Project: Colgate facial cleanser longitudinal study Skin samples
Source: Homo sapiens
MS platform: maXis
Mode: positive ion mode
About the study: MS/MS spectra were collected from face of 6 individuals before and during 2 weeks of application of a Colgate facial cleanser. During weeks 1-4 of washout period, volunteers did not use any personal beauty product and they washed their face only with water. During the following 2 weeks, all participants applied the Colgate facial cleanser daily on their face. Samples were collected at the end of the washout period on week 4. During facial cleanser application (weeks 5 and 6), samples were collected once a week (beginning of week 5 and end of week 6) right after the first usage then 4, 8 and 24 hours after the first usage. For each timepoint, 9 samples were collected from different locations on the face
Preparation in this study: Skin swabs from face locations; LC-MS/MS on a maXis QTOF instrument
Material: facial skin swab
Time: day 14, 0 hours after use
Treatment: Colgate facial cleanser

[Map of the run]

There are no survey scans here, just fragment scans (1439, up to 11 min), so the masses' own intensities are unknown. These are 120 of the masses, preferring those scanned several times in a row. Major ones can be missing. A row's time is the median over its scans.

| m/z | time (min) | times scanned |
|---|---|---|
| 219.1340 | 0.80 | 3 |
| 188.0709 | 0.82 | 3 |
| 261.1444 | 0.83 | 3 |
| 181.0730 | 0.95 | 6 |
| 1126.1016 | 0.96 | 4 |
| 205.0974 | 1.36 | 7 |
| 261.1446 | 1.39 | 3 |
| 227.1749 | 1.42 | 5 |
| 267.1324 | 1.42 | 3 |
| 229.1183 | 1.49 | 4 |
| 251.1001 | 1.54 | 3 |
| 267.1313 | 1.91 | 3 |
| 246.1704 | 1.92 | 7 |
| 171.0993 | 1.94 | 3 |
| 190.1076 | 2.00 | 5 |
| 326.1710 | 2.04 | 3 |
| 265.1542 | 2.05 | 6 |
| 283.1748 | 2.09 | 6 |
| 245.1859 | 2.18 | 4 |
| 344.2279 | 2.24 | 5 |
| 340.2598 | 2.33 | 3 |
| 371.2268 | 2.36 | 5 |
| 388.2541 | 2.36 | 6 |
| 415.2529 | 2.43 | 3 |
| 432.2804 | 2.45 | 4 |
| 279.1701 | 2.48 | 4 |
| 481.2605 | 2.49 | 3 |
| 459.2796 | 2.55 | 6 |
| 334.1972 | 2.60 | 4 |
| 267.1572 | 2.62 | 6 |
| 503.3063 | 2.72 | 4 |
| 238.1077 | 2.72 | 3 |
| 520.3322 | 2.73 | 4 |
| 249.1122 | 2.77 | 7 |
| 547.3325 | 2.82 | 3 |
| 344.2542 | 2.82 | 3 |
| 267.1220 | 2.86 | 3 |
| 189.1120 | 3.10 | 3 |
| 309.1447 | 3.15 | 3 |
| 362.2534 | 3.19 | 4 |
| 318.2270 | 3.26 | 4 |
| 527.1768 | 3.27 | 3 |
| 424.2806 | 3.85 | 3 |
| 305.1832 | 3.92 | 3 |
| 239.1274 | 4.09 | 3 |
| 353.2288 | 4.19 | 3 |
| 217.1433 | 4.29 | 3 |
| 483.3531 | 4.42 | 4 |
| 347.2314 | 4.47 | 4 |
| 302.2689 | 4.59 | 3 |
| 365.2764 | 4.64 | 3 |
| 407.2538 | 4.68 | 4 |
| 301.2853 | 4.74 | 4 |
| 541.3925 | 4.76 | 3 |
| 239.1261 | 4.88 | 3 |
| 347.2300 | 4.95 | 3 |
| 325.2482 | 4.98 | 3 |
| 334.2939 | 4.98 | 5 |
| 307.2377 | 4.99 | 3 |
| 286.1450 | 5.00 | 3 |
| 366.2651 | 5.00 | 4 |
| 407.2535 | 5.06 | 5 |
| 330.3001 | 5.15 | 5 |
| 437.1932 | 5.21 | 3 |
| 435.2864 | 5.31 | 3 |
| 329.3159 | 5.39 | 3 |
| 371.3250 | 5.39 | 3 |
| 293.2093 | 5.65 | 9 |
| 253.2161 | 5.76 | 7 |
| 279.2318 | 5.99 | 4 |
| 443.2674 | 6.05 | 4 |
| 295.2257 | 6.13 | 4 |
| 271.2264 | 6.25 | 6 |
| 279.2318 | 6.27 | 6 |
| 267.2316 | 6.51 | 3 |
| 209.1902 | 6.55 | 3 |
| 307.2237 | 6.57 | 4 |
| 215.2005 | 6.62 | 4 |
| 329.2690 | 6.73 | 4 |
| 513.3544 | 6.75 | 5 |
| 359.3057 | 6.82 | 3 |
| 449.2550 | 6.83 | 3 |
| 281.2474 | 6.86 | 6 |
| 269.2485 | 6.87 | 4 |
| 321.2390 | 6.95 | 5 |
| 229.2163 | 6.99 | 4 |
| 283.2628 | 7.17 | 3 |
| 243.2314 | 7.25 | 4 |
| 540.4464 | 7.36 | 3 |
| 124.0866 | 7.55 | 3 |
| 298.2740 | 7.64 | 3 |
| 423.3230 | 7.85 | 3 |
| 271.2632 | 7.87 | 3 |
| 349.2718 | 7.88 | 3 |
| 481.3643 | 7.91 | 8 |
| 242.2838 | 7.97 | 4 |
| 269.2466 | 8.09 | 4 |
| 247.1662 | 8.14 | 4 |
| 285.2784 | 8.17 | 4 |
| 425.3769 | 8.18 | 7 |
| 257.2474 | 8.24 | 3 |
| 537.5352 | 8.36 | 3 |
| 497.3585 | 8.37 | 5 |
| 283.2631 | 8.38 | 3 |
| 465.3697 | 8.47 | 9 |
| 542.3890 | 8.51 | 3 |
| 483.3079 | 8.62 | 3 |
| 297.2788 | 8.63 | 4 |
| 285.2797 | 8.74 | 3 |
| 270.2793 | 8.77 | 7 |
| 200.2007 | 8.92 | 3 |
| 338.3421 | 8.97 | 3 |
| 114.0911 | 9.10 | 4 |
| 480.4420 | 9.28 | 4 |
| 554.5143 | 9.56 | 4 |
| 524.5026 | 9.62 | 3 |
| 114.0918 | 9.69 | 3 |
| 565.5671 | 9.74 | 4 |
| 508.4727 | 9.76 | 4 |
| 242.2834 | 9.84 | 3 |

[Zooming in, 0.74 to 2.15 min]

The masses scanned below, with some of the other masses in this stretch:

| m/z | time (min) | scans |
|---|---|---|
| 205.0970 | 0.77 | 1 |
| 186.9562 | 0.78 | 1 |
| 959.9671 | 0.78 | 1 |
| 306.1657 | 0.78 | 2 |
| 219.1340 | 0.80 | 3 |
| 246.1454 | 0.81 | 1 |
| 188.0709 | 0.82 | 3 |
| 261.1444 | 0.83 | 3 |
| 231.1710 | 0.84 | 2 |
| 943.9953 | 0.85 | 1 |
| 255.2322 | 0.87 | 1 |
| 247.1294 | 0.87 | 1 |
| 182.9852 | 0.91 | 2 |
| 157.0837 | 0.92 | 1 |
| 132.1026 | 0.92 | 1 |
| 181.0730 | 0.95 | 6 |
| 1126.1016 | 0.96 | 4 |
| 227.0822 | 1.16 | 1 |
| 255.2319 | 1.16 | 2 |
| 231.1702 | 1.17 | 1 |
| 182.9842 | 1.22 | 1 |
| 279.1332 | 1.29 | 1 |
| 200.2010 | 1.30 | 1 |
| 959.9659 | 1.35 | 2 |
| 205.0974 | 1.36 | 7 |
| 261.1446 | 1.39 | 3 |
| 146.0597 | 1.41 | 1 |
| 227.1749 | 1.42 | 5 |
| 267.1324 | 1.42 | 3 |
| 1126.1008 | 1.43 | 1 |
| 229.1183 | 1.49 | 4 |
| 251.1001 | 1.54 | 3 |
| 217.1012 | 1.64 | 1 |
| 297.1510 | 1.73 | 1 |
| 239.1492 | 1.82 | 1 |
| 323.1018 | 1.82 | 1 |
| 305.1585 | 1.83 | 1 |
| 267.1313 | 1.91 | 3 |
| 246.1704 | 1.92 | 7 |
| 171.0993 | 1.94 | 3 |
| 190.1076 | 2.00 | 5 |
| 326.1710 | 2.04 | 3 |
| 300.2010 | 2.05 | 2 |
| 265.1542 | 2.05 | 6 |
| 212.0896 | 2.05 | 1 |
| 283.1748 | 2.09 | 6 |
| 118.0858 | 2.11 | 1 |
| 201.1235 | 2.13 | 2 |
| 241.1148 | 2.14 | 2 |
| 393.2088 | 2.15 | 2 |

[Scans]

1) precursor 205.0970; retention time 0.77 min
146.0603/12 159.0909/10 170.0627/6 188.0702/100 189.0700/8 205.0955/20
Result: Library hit: Tryptophan; C11H12N2O2; [M+H]+; NC(Cc1c[nH]c2ccccc12)C(=O)O. Could also be O=C(O)CNCc1c[nH]c2ccccc12.
Peak assignments: 205.0955 precursor; 188.0702 C11H10NO2+; 159.0909 C10H11N2+; 146.0603 C9H8NO+

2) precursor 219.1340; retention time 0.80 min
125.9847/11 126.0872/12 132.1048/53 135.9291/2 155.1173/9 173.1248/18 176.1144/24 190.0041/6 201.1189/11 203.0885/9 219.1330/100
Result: The ion is C9H19N2O4+.

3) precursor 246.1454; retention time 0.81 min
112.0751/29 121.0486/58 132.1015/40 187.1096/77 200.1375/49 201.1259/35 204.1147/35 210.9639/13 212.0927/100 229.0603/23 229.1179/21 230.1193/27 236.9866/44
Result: Ion C10H20N3O4+, likely [M+H]+ of C10H19N3O4; structure open.

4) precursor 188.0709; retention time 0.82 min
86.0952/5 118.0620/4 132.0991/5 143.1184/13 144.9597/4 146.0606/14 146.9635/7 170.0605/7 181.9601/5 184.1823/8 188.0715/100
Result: Appears at about the same time as scan 1, and together they fit one molecule, C11H12N2O2, as [M+H]+ there and [M+H-NH3]+ here. That would make the ion C11H10NO2+.

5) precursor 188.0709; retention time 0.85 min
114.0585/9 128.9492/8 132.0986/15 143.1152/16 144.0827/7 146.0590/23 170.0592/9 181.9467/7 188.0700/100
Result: Appears at about the same time as scan 1, and together they fit one molecule, C11H12N2O2, as [M+H]+ there and [M+H-NH3]+ here. So this ion is probably C11H10NO2+.

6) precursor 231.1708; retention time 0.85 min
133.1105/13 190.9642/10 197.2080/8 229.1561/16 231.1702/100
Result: Best ion formula, uncertain: C11H23N2O3+. This scan alone may not settle the call.

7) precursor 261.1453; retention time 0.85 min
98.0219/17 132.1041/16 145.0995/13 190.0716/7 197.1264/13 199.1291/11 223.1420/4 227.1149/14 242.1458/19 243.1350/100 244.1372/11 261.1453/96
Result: [M+H]+ of C11H20N2O5; a weak lead is gamma-Glutamylleucine, CC(C)CC(NC(=O)CCC(N)C(=O)O)C(=O)O or something close to it.
Peak assignments: 261.1453 precursor; 243.1350 C11H19N2O4+; 190.0716 C7H12NO5+
Chance of each structure for C11H20N2O5 [M+H]+: 0.39 gamma-Glutamylleucine, CC(C)CC(NC(=O)CCC(N)C(=O)O)C(=O)O; 0.61 something else

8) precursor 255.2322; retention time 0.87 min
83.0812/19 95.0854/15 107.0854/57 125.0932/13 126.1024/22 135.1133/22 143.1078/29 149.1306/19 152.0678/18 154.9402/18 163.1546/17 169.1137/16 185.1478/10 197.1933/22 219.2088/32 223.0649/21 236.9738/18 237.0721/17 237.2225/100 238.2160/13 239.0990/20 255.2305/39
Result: Ion C16H31O2+, likely [M+H]+ of C16H30O2; structure open.

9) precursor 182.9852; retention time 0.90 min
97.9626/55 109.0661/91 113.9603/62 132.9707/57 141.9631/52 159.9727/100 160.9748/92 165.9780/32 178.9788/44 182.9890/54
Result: Likely inorganic or metal-containing ion. This scan alone may not settle the call.

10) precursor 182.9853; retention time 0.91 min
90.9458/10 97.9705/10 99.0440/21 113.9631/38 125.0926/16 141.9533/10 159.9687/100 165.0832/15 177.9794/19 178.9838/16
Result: Likely inorganic or metal-containing ion.

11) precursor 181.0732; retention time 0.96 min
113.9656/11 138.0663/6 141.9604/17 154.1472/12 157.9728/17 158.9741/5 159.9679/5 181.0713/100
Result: Best ion formula, uncertain: C7H9N4O2+. This scan alone may not settle the call.

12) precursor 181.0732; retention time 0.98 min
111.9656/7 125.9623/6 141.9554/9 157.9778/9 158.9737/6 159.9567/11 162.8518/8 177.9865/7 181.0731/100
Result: Best ion formula, uncertain: C7H9N4O2+. This scan alone may not settle the call.

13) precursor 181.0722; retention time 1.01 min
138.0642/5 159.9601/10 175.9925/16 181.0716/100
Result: Best ion formula, uncertain: C7H9N4O2+. This scan alone may not settle the call.

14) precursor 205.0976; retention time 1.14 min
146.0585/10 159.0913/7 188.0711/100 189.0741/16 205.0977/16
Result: [M+H]+ of C11H12N2O2, probably Tryptophan, NC(Cc1c[nH]c2ccccc12)C(=O)O. Likely class: Indoles and derivatives.
Peak assignments: 205.0977 precursor; 188.0711 C11H10NO2+; 159.0913 C10H11N2+ tryptophan immonium; 146.0585 C9H8NO+
Chance of each structure for C11H12N2O2 [M+H]+: 0.82 Tryptophan, NC(Cc1c[nH]c2ccccc12)C(=O)O; 0.18 something else

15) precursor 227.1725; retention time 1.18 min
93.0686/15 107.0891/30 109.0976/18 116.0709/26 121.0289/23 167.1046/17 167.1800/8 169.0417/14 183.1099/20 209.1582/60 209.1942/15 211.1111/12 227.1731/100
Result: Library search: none. No formula scored well. By mass alone: 167.1800 C12H23+.

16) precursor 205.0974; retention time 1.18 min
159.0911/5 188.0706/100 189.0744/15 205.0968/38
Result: [M+H]+ of C11H12N2O2, probably Tryptophan, NC(Cc1c[nH]c2ccccc12)C(=O)O. Likely class: Indoles and derivatives.
Peak assignments: 205.0968 precursor; 188.0706 C11H10NO2+; 159.0911 C10H11N2+ tryptophan immonium
Chance of each structure for C11H12N2O2 [M+H]+: 0.77 Tryptophan, NC(Cc1c[nH]c2ccccc12)C(=O)O; 0.23 something else

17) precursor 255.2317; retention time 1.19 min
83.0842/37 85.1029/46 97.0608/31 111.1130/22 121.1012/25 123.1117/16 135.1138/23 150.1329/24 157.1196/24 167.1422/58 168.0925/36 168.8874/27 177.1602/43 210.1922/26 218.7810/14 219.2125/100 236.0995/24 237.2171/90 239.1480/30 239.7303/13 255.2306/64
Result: Ion C16H31O2+, likely [M+H]+ of C16H30O2; structure open. Much of the strong signal is not assigned to this ion.

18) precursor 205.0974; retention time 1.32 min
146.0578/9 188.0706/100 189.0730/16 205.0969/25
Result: [M+H]+ of C11H12N2O2, probably Tryptophan, NC(Cc1c[nH]c2ccccc12)C(=O)O. This scan alone may not settle the call.
Peak assignments: 205.0969 precursor; 188.0706 C11H10NO2+
Chance of each structure for C11H12N2O2 [M+H]+: 0.71 Tryptophan, NC(Cc1c[nH]c2ccccc12)C(=O)O; 0.29 something else

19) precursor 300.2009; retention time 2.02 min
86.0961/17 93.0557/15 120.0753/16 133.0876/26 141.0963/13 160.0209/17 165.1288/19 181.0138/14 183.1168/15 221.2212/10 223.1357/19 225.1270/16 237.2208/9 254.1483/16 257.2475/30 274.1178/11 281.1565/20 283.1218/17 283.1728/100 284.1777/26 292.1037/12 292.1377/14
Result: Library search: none. No formula scored well. Losses from the precursor: NH3 to 283.1728. By mass alone: 86.0961 C5H12N+. Possible markers: 86.0961 (leucine or isoleucine immonium).

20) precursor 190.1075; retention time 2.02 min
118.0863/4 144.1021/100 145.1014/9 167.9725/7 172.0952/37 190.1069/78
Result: The ion is C8H16NO4+. Likely class: Carboxylic acids and derivatives.
Peak assignments: 190.1069 precursor; 172.0952 C8H14NO3+; 144.1021 C7H14NO2+; 118.0863 C5H12NO2+

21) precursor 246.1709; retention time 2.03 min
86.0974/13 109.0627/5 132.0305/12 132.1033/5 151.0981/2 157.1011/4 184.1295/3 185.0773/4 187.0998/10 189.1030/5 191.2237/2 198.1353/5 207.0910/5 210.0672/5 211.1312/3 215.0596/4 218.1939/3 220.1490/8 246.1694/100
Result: Best ion formula, uncertain: C12H24NO4+. This scan alone may not settle the call.

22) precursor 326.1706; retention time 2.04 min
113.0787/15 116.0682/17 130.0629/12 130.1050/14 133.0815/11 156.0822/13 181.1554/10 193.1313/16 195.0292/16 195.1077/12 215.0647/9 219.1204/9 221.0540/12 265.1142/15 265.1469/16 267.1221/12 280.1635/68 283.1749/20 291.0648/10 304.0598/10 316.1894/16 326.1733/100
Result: Best ion formula, uncertain: C15H24N3O5+. This scan alone may not settle the call.

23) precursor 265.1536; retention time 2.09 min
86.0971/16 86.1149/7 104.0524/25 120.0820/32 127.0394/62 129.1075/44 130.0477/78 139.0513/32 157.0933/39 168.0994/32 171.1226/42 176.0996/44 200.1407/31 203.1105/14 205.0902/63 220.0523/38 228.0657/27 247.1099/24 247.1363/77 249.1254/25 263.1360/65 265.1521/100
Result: The ion is C14H21N2O3+. This scan alone may not settle the call.

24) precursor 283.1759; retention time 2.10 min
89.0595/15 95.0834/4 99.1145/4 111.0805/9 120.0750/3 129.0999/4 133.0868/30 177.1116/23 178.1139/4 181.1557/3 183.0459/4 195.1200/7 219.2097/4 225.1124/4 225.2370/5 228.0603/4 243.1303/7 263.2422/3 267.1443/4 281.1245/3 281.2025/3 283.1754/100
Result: Tentatively Hexaethylene glycol, OCCOCCOCCOCCOCCOCCO (C12H26O7, [M+H]+).
Peak assignments: 283.1754 precursor; 267.1443 C11H23O7+; 177.1116 C8H17O4+; 133.0868 C6H13O3+; 111.0805 C7H11O+; 89.0595 C4H9O2+
Chance of each structure for C12H26O7 [M+H]+: 0.57 Hexaethylene glycol, OCCOCCOCCOCCOCCOCCO; 0.43 something else

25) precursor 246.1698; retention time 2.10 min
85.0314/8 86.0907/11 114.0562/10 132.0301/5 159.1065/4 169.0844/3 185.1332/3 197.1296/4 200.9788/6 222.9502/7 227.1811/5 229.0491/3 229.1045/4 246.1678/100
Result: Best ion formula, uncertain: C12H24NO4+. This scan alone may not settle the call.

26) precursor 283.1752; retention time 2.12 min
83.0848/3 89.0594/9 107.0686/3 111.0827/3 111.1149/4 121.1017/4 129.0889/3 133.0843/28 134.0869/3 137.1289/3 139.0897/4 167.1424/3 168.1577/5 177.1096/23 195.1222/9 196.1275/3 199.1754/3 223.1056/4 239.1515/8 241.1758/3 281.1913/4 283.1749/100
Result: The ion is C12H27O7+.

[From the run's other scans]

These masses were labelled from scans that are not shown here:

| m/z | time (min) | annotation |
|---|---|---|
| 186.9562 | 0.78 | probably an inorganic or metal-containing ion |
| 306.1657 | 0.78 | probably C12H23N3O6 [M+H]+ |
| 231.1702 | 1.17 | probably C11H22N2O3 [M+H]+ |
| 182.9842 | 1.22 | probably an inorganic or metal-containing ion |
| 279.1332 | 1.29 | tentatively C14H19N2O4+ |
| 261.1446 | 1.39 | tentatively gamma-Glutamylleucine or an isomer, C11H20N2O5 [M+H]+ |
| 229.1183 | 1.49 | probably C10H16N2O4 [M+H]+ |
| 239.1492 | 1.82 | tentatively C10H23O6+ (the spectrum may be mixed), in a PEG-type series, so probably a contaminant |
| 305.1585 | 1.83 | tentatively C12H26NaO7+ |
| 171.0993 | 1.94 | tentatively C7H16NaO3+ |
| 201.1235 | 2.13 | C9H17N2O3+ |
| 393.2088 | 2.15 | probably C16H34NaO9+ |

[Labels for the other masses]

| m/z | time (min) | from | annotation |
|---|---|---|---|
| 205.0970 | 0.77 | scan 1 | putatively Tryptophan or an isomer, C11H12N2O2 [M+H]+ |
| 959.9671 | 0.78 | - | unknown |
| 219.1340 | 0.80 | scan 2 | probably C9H19N2O4+ |
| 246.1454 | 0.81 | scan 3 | probably C10H19N3O4 [M+H]+ |
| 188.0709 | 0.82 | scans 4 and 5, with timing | probably [M+H-NH3]+ of the molecule that gives 205.0970 (putatively Tryptophan or an isomer) |
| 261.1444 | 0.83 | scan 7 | tentatively gamma-Glutamylleucine or an isomer, C11H20N2O5 [M+H]+ |
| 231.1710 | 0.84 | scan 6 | tentatively C11H23N2O3+ |
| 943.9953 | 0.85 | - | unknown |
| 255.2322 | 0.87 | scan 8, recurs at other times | probably C16H30O2 [M+H]+ (perhaps background, or a peak's tail) |
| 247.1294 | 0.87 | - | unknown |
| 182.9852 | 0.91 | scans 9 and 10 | probably an inorganic or metal-containing ion |
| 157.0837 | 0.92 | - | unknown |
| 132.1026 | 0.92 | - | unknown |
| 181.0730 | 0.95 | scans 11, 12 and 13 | tentatively C7H9N4O2+ |
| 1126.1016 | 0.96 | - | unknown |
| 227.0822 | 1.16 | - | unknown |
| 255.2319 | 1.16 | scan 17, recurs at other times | probably C16H30O2 [M+H]+ (the spectrum may be mixed) (perhaps background, or a peak's tail) |
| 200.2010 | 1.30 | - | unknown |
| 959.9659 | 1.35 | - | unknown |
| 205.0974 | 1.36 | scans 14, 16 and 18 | likely Tryptophan, C11H12N2O2 [M+H]+ |
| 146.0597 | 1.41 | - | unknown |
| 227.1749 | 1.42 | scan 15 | unknown |
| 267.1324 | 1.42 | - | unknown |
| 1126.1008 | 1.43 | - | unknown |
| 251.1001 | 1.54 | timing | probably [M+Na]+ of the molecule that gives 229.1183 (C10H16N2O4) |
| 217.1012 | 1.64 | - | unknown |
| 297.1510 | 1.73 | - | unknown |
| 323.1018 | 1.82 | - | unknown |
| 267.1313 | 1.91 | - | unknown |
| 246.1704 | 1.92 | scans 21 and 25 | tentatively C12H24NO4+ |
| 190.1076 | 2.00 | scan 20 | C8H16NO4+ |
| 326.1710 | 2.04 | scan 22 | tentatively C15H24N3O5+ |
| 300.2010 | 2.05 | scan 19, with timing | probably [M+NH4]+ of the molecule that gives 283.1748 (tentatively Hexaethylene glycol), usually a lab contaminant |
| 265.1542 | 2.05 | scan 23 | probably C14H21N2O3+ |
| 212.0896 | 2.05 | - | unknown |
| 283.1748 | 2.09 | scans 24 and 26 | tentatively Hexaethylene glycol, C12H26O7 [M+H]+, usually a lab contaminant |
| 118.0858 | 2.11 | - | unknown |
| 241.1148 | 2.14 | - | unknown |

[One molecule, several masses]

- At 0.77 min, 2 masses probably come from one molecule, putatively Tryptophan or an isomer (C11H12N2O2): 205.0970 [M+H]+ and 188.0709 [M+H-NH3]+.
- At 1.49 min, 2 masses probably come from one molecule, C10H16N2O4: 229.1183 [M+H]+ and 251.1001 [M+Na]+.
- At 2.09 min, 2 masses probably come from one molecule, tentatively Hexaethylene glycol (C12H26O7), usually a lab contaminant: 283.1748 [M+H]+ and 300.2010 [M+NH4]+.